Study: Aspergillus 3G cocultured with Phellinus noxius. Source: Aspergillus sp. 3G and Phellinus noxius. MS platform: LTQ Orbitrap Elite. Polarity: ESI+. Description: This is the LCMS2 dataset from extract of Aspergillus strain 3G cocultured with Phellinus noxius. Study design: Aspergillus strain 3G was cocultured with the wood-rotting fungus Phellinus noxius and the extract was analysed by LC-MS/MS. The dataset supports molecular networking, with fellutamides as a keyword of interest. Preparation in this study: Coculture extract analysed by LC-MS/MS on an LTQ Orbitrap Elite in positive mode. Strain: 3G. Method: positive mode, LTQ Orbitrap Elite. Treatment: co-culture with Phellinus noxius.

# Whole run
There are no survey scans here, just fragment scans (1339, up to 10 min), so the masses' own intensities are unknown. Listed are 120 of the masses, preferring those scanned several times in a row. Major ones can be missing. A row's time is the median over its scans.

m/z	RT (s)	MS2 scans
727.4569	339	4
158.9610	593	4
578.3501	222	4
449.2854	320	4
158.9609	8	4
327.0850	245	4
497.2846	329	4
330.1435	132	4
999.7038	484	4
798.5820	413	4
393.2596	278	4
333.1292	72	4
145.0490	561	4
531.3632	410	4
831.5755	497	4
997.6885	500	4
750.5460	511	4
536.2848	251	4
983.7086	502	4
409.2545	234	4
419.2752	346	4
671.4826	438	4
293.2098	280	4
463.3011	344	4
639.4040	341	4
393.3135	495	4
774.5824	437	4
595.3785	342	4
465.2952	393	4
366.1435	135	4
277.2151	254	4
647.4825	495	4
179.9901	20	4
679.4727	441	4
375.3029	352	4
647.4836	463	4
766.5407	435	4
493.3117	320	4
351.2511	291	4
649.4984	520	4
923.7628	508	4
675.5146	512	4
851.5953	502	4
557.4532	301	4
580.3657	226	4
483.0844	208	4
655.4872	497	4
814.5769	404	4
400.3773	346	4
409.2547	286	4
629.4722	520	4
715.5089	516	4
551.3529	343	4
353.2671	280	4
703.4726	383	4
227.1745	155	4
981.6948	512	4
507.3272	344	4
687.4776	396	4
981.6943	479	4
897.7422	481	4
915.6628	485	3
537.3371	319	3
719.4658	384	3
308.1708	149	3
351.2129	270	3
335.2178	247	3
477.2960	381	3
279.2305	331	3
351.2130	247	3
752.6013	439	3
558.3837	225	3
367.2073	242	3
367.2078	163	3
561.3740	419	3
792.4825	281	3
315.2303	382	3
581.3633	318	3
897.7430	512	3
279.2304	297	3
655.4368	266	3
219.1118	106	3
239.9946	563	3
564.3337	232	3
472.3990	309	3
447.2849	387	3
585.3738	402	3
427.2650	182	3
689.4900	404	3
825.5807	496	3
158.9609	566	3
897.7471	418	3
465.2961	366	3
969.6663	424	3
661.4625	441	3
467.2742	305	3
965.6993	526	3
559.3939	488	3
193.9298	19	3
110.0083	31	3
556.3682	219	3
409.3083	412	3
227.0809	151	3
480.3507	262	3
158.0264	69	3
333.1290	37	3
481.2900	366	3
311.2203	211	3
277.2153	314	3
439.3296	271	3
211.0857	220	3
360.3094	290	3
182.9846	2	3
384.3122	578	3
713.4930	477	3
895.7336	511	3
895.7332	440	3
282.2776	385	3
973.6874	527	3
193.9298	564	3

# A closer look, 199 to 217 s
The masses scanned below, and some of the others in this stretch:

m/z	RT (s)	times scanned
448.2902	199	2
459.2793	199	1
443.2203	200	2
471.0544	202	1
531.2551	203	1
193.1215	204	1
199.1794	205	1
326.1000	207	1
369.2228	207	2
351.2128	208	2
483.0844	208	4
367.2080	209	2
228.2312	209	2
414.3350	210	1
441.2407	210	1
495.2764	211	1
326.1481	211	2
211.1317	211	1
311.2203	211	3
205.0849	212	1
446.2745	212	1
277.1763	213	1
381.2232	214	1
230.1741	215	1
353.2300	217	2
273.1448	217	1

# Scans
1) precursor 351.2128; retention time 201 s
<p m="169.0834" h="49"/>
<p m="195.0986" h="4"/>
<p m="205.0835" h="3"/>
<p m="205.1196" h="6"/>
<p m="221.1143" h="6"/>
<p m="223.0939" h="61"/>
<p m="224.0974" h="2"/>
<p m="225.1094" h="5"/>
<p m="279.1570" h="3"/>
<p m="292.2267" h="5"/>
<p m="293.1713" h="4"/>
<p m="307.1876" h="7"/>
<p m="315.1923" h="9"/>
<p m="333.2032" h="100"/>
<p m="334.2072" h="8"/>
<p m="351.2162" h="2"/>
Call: Best ion formula, uncertain: C18H32NaO5+.
Peak assignments:
351.2162: C18H32NaO5+ precursor
333.2032: C18H30NaO4+ (H2O lost)
307.1876: C16H28NaO4+ (C2H4O lost)
225.1094: C10H18NaO4+
223.0939: C10H16NaO4+
221.1143: C11H18NaO3+
205.1196: C11H18NaO2+
195.0986: C9H16NaO3+
169.0834: C7H14NaO3+

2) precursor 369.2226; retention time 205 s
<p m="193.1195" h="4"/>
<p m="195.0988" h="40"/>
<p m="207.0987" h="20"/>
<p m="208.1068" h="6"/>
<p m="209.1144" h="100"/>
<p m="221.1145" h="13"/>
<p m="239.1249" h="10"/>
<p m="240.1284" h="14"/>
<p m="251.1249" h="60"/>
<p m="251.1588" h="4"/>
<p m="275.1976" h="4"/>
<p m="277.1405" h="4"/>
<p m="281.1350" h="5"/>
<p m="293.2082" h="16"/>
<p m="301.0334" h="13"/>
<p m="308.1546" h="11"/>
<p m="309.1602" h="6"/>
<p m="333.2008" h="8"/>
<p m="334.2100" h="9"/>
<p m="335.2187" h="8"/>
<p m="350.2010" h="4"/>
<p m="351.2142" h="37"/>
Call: A weak lead: FA 18:1;O4, C18H34O6, [M+Na]+.
Peak assignments:
351.2142: C18H32NaO5+ (H2O lost)
293.2082: C16H30NaO3+ (C2H4O3 lost)
281.1350: C13H22NaO5+ (C5H12O lost)
275.1976: C16H28NaO2+ (C2H6O4 lost)
251.1249: C12H20NaO4+
239.1249: C11H20NaO4+
221.1145: C11H18NaO3+
209.1144: C10H18NaO3+
207.0987: C10H16NaO3+
195.0988: C9H16NaO3+
193.1195: C10H18NaO2+

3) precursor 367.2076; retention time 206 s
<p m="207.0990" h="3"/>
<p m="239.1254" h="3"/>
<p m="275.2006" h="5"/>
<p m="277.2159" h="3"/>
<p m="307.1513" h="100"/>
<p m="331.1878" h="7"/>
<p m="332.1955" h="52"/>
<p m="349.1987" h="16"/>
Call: Best ion formula, uncertain: C18H32NaO6+.
Peak assignments:
349.1987: C18H30NaO5+ (H2O lost)
307.1513: C15H24NaO5+ (C3H8O lost)
275.2006: C18H27O2+

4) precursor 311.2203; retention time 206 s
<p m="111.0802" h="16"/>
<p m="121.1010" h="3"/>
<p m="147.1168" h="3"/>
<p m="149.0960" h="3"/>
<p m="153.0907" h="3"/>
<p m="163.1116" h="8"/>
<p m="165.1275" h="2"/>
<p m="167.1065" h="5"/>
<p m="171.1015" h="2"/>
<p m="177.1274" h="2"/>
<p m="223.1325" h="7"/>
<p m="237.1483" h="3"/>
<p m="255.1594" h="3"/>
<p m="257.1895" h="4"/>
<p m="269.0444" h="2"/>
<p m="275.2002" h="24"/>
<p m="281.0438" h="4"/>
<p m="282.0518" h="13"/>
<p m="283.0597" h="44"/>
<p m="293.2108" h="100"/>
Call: C18H31O4+; most likely C18H30O4 as [M+H]+. No structure assigned.
Peak assignments:
293.2108: C18H29O3+ (H2O lost)
275.2002: C18H27O2+ (2 H2O lost)
257.1895: C18H25O+ (3 H2O lost)
223.1325: C13H19O3+ (C5H12O lost)
167.1065: C10H15O2+
163.1116: C11H15O+
111.0802: C7H11O+

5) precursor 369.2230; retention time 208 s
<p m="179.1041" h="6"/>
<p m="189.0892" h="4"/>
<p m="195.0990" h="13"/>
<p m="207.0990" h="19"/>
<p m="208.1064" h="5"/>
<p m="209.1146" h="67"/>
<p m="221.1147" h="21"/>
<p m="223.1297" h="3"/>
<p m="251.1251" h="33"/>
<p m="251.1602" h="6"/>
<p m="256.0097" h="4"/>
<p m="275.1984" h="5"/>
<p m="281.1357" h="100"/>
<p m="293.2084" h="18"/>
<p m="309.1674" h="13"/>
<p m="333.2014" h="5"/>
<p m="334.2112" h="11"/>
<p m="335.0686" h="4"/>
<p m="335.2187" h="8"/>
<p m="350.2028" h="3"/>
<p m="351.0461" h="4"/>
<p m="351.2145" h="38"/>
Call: A weak lead: FA 18:1;O4, C18H34O6, [M+Na]+.
Peak assignments:
351.2145: C18H32NaO5+ (H2O lost)
309.1674: C15H26NaO5+ (C3H8O lost)
293.2084: C16H30NaO3+ (C2H4O3 lost)
281.1357: C13H22NaO5+ (C5H12O lost)
275.1984: C16H28NaO2+ (C2H6O4 lost)
251.1251: C12H20NaO4+
221.1147: C11H18NaO3+
209.1146: C10H18NaO3+
207.0990: C10H16NaO3+
195.0990: C9H16NaO3+
179.1041: C9H16NaO2+

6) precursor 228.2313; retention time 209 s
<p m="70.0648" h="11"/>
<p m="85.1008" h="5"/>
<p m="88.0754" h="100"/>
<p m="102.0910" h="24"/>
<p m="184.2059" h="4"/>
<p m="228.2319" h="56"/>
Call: Likely Tetradecanamide, CCCCCCCCCCCCCC(N)=O or a close isomer (C14H29NO, [M+H]+).
Peak assignments:
228.2319: C14H30NO+ precursor
102.0910: C5H12NO+
88.0754: C4H10NO+
85.1008: C6H13+
70.0648: C4H8N+

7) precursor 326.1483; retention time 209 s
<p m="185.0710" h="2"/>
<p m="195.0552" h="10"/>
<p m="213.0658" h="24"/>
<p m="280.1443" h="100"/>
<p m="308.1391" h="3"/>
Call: C18H20N3O3+; most likely C18H19N3O3 as [M+H]+. No structure assigned.
Peak assignments:
280.1443: C17H18N3O+ (CH2O2 lost)
213.0658: C12H9N2O2+
195.0552: C12H7N2O+
Possible structures for C18H19N3O3 [M+H]+ (probability):
0.05 CCC(C)C(NC(=O)c1cc2c(cn1)[nH]c1ccccc12)C(=O)O
0.04 CC(C)CC(NC(=O)c1nccc2c1[nH]c1ccccc12)C(=O)O (in silico)
0.03 CC(C)CC(NC(=O)c1cc2c(cn1)[nH]c1ccccc12)C(=O)O
0.88 not listed

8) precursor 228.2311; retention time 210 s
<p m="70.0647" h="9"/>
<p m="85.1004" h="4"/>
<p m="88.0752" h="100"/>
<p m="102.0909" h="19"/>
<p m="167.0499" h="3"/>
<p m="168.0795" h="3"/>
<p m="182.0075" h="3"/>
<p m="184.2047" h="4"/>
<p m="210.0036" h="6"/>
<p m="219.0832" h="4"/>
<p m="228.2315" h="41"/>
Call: C14H30NO+; most likely C14H29NO as [M+H]+. No structure assigned.
Peak assignments:
228.2315: C14H30NO+ precursor
102.0909: C5H12NO+
88.0752: C4H10NO+
70.0647: C4H8N+
Possible structures for C14H29NO [M+H]+ (probability):
0.19 Tetradecanamide, CCCCCCCCCCCCCC(N)=O
0.81 not listed

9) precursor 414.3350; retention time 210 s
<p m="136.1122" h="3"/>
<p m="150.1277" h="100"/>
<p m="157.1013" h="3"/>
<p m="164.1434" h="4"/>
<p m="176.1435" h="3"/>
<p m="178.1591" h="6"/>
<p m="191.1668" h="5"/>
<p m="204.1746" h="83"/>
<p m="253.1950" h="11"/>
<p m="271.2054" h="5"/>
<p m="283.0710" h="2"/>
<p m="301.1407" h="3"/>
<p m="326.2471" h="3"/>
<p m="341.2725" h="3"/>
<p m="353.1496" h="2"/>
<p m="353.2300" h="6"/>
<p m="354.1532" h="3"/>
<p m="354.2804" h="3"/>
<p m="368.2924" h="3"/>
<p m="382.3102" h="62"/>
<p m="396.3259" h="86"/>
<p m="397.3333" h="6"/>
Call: C27H44NO2+; most likely C27H43NO2 as [M+H]+. No structure assigned.
Peak assignments:
396.3259: C27H42NO+ (H2O lost)
382.3102: C26H40NO+ (CH4O lost)
271.2054: C19H27O+
253.1950: C19H25+
204.1746: C14H22N+
178.1591: C12H20N+
150.1277: C10H16N+
Possible structures for C27H43NO2 [M+H]+ (probability):
0.10 CC1CCC2C(C)C3C(CC4C5CC=C6CC(O)CCC6(C)C5CCC43C)[N+]2([O-])C1 (in silico)
0.06 Rubijervine, CC1CCC2C(C)C3C(CC4C5CC=C6CC(O)CCC6(C)C5CC(O)C43C)N2C1
0.84 not listed

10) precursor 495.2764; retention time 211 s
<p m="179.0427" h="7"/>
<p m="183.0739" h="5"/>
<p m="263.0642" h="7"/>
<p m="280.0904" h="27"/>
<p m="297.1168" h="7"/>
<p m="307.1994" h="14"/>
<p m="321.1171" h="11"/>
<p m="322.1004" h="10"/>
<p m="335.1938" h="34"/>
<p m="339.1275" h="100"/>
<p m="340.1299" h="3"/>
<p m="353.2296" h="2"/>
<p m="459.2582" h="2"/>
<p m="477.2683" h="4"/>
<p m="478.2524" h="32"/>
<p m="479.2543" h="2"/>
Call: Best ion formula, uncertain: C22H40N4NaO7+.
Peak assignments:
478.2524: C22H37N3NaO7+ (NH3 lost)
477.2683: C22H38N4NaO6+ (H2O lost)
339.1275: C12H20N4NaO6+
335.1938: C16H28N2NaO4+
322.1004: C12H17N3NaO6+
321.1171: C12H18N4NaO5+
307.1994: C15H28N2NaO3+
297.1168: C10H18N4NaO5+
280.0904: C10H15N3NaO5+
263.0642: C10H12N2NaO5+
183.0739: C6H12N2NaO3+
179.0427: C6H8N2NaO3+

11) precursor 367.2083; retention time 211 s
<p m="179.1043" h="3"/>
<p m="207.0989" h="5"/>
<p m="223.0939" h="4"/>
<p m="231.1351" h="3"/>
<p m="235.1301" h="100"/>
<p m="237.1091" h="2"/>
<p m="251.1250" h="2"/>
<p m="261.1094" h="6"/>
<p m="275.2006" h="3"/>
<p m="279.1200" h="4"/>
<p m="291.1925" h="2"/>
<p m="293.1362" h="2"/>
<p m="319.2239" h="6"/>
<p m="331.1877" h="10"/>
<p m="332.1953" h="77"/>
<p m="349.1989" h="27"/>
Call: Best ion formula, uncertain: C18H32NaO6+. A better scan would help confirm this.
Peak assignments:
349.1989: C18H30NaO5+ (H2O lost)
279.1200: C13H20NaO5+ (C5H12O lost)
235.1301: C12H20NaO3+
223.0939: C10H16NaO4+
207.0989: C10H16NaO3+

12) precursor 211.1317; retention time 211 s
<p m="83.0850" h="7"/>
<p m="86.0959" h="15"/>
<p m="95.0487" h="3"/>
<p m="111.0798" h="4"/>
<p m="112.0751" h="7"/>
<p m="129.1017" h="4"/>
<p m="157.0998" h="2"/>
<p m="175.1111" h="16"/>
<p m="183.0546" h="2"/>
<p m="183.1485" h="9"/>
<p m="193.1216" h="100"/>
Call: Mass differences fit H2O to 193.1216, 2 H2O to 175.1111. Small ions: 86.0959 C5H12N+, 83.0850 C6H11+.

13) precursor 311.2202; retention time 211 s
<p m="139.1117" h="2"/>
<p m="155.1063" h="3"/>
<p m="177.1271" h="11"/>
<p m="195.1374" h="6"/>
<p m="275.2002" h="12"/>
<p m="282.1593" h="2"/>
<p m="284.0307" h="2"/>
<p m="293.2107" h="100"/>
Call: C18H31O4+; most likely C18H30O4 as [M+H]+. No structure assigned.
Peak assignments:
293.2107: C18H29O3+ (H2O lost)
275.2002: C18H27O2+ (2 H2O lost)
195.1374: C12H19O2+
177.1271: C12H17O+

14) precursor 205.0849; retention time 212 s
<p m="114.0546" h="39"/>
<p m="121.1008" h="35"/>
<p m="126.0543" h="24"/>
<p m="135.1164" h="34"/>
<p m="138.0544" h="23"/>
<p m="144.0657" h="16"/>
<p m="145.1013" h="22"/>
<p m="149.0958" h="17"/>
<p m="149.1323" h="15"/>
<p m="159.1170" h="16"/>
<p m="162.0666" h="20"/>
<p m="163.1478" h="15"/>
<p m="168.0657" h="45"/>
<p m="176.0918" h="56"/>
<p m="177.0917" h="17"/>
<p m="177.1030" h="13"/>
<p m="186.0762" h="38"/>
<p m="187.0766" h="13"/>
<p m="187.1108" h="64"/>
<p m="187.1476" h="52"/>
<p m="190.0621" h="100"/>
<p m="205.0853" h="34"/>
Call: Ion formula C12H13O3+; adduct and structure open. Some main peaks are unassigned, so the spectrum may be mixed.

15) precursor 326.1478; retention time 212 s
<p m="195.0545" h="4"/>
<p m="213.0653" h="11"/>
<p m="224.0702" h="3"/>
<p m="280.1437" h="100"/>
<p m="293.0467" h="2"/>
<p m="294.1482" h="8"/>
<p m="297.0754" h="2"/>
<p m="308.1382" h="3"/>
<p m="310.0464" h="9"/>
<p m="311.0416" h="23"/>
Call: Candidate ion formulas, none certain: C18H20N3O3+, score 0.83. Top candidate: [M+H]+ of C18H19N3O3. Under C18H20N3O3+: assigned ions: 280.1437 C17H18N3O+, 213.0653 C12H9N2O2+, 195.0545 C12H7N2O+. Mass differences fit CH2O2 to 280.1437.

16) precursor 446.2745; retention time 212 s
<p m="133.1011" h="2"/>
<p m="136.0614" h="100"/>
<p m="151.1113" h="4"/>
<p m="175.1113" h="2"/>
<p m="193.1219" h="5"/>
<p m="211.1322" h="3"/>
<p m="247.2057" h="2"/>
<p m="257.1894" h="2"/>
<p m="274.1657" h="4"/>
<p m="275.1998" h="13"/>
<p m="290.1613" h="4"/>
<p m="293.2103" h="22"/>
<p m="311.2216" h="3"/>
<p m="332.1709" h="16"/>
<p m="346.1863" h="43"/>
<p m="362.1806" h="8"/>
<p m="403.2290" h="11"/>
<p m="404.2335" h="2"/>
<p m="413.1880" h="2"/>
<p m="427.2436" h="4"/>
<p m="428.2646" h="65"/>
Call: Best ion formula, uncertain: C23H36N5O4+.
Peak assignments:
428.2646: C23H34N5O3+ (H2O lost)
362.1806: C17H24N5O4+ (C6H12 lost)
346.1863: C17H24N5O3+
332.1709: C16H22N5O3+
293.2103: C18H29O3+
290.1613: C14H20N5O2+
275.1998: C18H27O2+
274.1657: C14H20N5O+
193.1219: C12H17O2+
136.0614: C5H6N5+

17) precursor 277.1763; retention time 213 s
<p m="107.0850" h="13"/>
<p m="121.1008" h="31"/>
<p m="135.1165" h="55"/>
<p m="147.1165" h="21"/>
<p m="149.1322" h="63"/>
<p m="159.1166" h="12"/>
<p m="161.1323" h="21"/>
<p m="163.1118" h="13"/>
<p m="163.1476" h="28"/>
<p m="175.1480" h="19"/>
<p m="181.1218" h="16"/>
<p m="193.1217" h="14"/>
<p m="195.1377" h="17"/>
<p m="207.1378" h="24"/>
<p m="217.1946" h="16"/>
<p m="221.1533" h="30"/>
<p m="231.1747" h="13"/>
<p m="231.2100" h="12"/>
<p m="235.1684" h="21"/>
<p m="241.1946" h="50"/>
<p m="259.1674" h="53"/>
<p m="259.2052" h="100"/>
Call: Mass differences fit H2O to 259.1674. Small ions: 163.1476 C12H19+, 149.1322 C11H17+, 135.1165 C10H15+, 121.1008 C9H13+, 107.0850 C8H11+.

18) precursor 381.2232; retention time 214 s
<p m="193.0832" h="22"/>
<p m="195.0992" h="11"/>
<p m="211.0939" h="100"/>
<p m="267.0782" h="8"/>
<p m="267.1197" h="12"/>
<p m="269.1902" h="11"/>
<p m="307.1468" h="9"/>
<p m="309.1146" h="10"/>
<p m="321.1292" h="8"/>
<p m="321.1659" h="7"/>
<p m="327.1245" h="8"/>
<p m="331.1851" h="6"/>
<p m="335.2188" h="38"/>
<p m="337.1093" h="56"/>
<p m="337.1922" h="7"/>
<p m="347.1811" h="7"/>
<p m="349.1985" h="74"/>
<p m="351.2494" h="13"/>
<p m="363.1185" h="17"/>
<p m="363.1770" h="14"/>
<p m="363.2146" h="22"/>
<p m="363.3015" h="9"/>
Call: Best ion formula, uncertain: C19H34NaO6+.
Peak assignments:
363.2146: C19H32NaO5+ (H2O lost)
349.1985: C18H30NaO5+ (CH4O lost)
335.2188: C18H32NaO4+ (CH2O2 lost)
321.1659: C16H26NaO5+ (C3H8O lost)
267.1197: C12H20NaO5+
211.0939: C9H16NaO4+
195.0992: C9H16NaO3+
193.0832: C9H14NaO3+

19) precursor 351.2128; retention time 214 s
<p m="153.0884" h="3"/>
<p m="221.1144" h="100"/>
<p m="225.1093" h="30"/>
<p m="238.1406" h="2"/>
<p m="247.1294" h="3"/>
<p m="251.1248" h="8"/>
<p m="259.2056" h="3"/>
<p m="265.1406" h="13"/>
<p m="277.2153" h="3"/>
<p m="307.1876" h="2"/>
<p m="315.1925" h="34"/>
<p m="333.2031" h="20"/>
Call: Candidate ion formulas, none certain: C18H32NaO5+, score 0.59. Top candidate: [M+Na]+ of C18H32O5. Under C18H32NaO5+: assigned product ions: 333.2031 C18H30NaO4+, 265.1406 C13H22NaO4+, 251.1248 C12H20NaO4+, 225.1093 C10H18NaO4+, 221.1144 C11H18NaO3+. Mass differences fit H2O to 333.2031, 2 H2O to 315.1925.

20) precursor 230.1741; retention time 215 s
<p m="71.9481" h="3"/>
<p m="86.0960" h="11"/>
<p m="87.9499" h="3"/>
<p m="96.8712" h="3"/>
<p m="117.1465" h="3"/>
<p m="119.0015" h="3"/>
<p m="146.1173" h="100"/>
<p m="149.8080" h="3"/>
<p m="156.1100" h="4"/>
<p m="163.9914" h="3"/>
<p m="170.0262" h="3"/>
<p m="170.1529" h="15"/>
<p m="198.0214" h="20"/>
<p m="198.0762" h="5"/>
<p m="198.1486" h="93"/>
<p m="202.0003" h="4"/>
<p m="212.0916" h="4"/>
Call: Ion formula C12H24NO3+; adduct and structure open.
Peak assignments:
198.1486: C11H20NO2+ (CH4O lost)
170.1529: C10H20NO+ (C2H4O2 lost)
146.1173: C7H16NO2+ (C5H8O lost)
86.0960: C5H12N+

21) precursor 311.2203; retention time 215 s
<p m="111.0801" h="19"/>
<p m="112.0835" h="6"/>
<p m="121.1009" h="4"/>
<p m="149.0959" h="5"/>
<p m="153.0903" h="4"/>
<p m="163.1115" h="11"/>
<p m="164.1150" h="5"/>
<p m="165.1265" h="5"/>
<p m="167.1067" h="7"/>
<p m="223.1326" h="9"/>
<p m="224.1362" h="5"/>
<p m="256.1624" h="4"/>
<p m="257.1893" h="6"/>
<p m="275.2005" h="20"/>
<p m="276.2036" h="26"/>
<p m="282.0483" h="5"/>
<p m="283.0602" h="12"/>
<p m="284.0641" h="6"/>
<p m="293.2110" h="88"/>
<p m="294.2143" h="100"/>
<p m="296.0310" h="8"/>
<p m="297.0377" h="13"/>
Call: Best ion formula, uncertain: C18H31O4+. Some main peaks are unassigned, so the spectrum may be mixed.

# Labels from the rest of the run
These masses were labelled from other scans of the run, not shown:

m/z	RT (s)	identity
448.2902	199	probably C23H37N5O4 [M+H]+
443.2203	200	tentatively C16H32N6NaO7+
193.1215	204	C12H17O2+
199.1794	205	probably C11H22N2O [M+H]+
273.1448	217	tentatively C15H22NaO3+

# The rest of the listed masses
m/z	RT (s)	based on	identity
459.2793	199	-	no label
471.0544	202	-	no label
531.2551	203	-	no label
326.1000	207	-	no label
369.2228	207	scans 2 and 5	tentatively FA 18:1;O4, C18H34O6 [M+Na]+
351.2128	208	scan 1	tentatively C18H32NaO5+
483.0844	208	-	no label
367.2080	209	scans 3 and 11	tentatively C18H32NaO6+
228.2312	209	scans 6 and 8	likely Tetradecanamide or an isomer, C14H29NO [M+H]+, usually a lab contaminant
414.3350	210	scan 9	probably C27H43NO2 [M+H]+
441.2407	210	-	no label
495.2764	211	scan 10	tentatively C22H40N4NaO7+
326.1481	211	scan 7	probably C18H19N3O3 [M+H]+
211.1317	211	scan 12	no label
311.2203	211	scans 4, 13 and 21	probably C18H30O4 [M+H]+
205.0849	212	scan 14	probably C12H13O3+ (the spectrum may be mixed)
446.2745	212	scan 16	tentatively C23H36N5O4+
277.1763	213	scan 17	no label
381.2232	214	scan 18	tentatively C19H34NaO6+
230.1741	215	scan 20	C12H24NO3+
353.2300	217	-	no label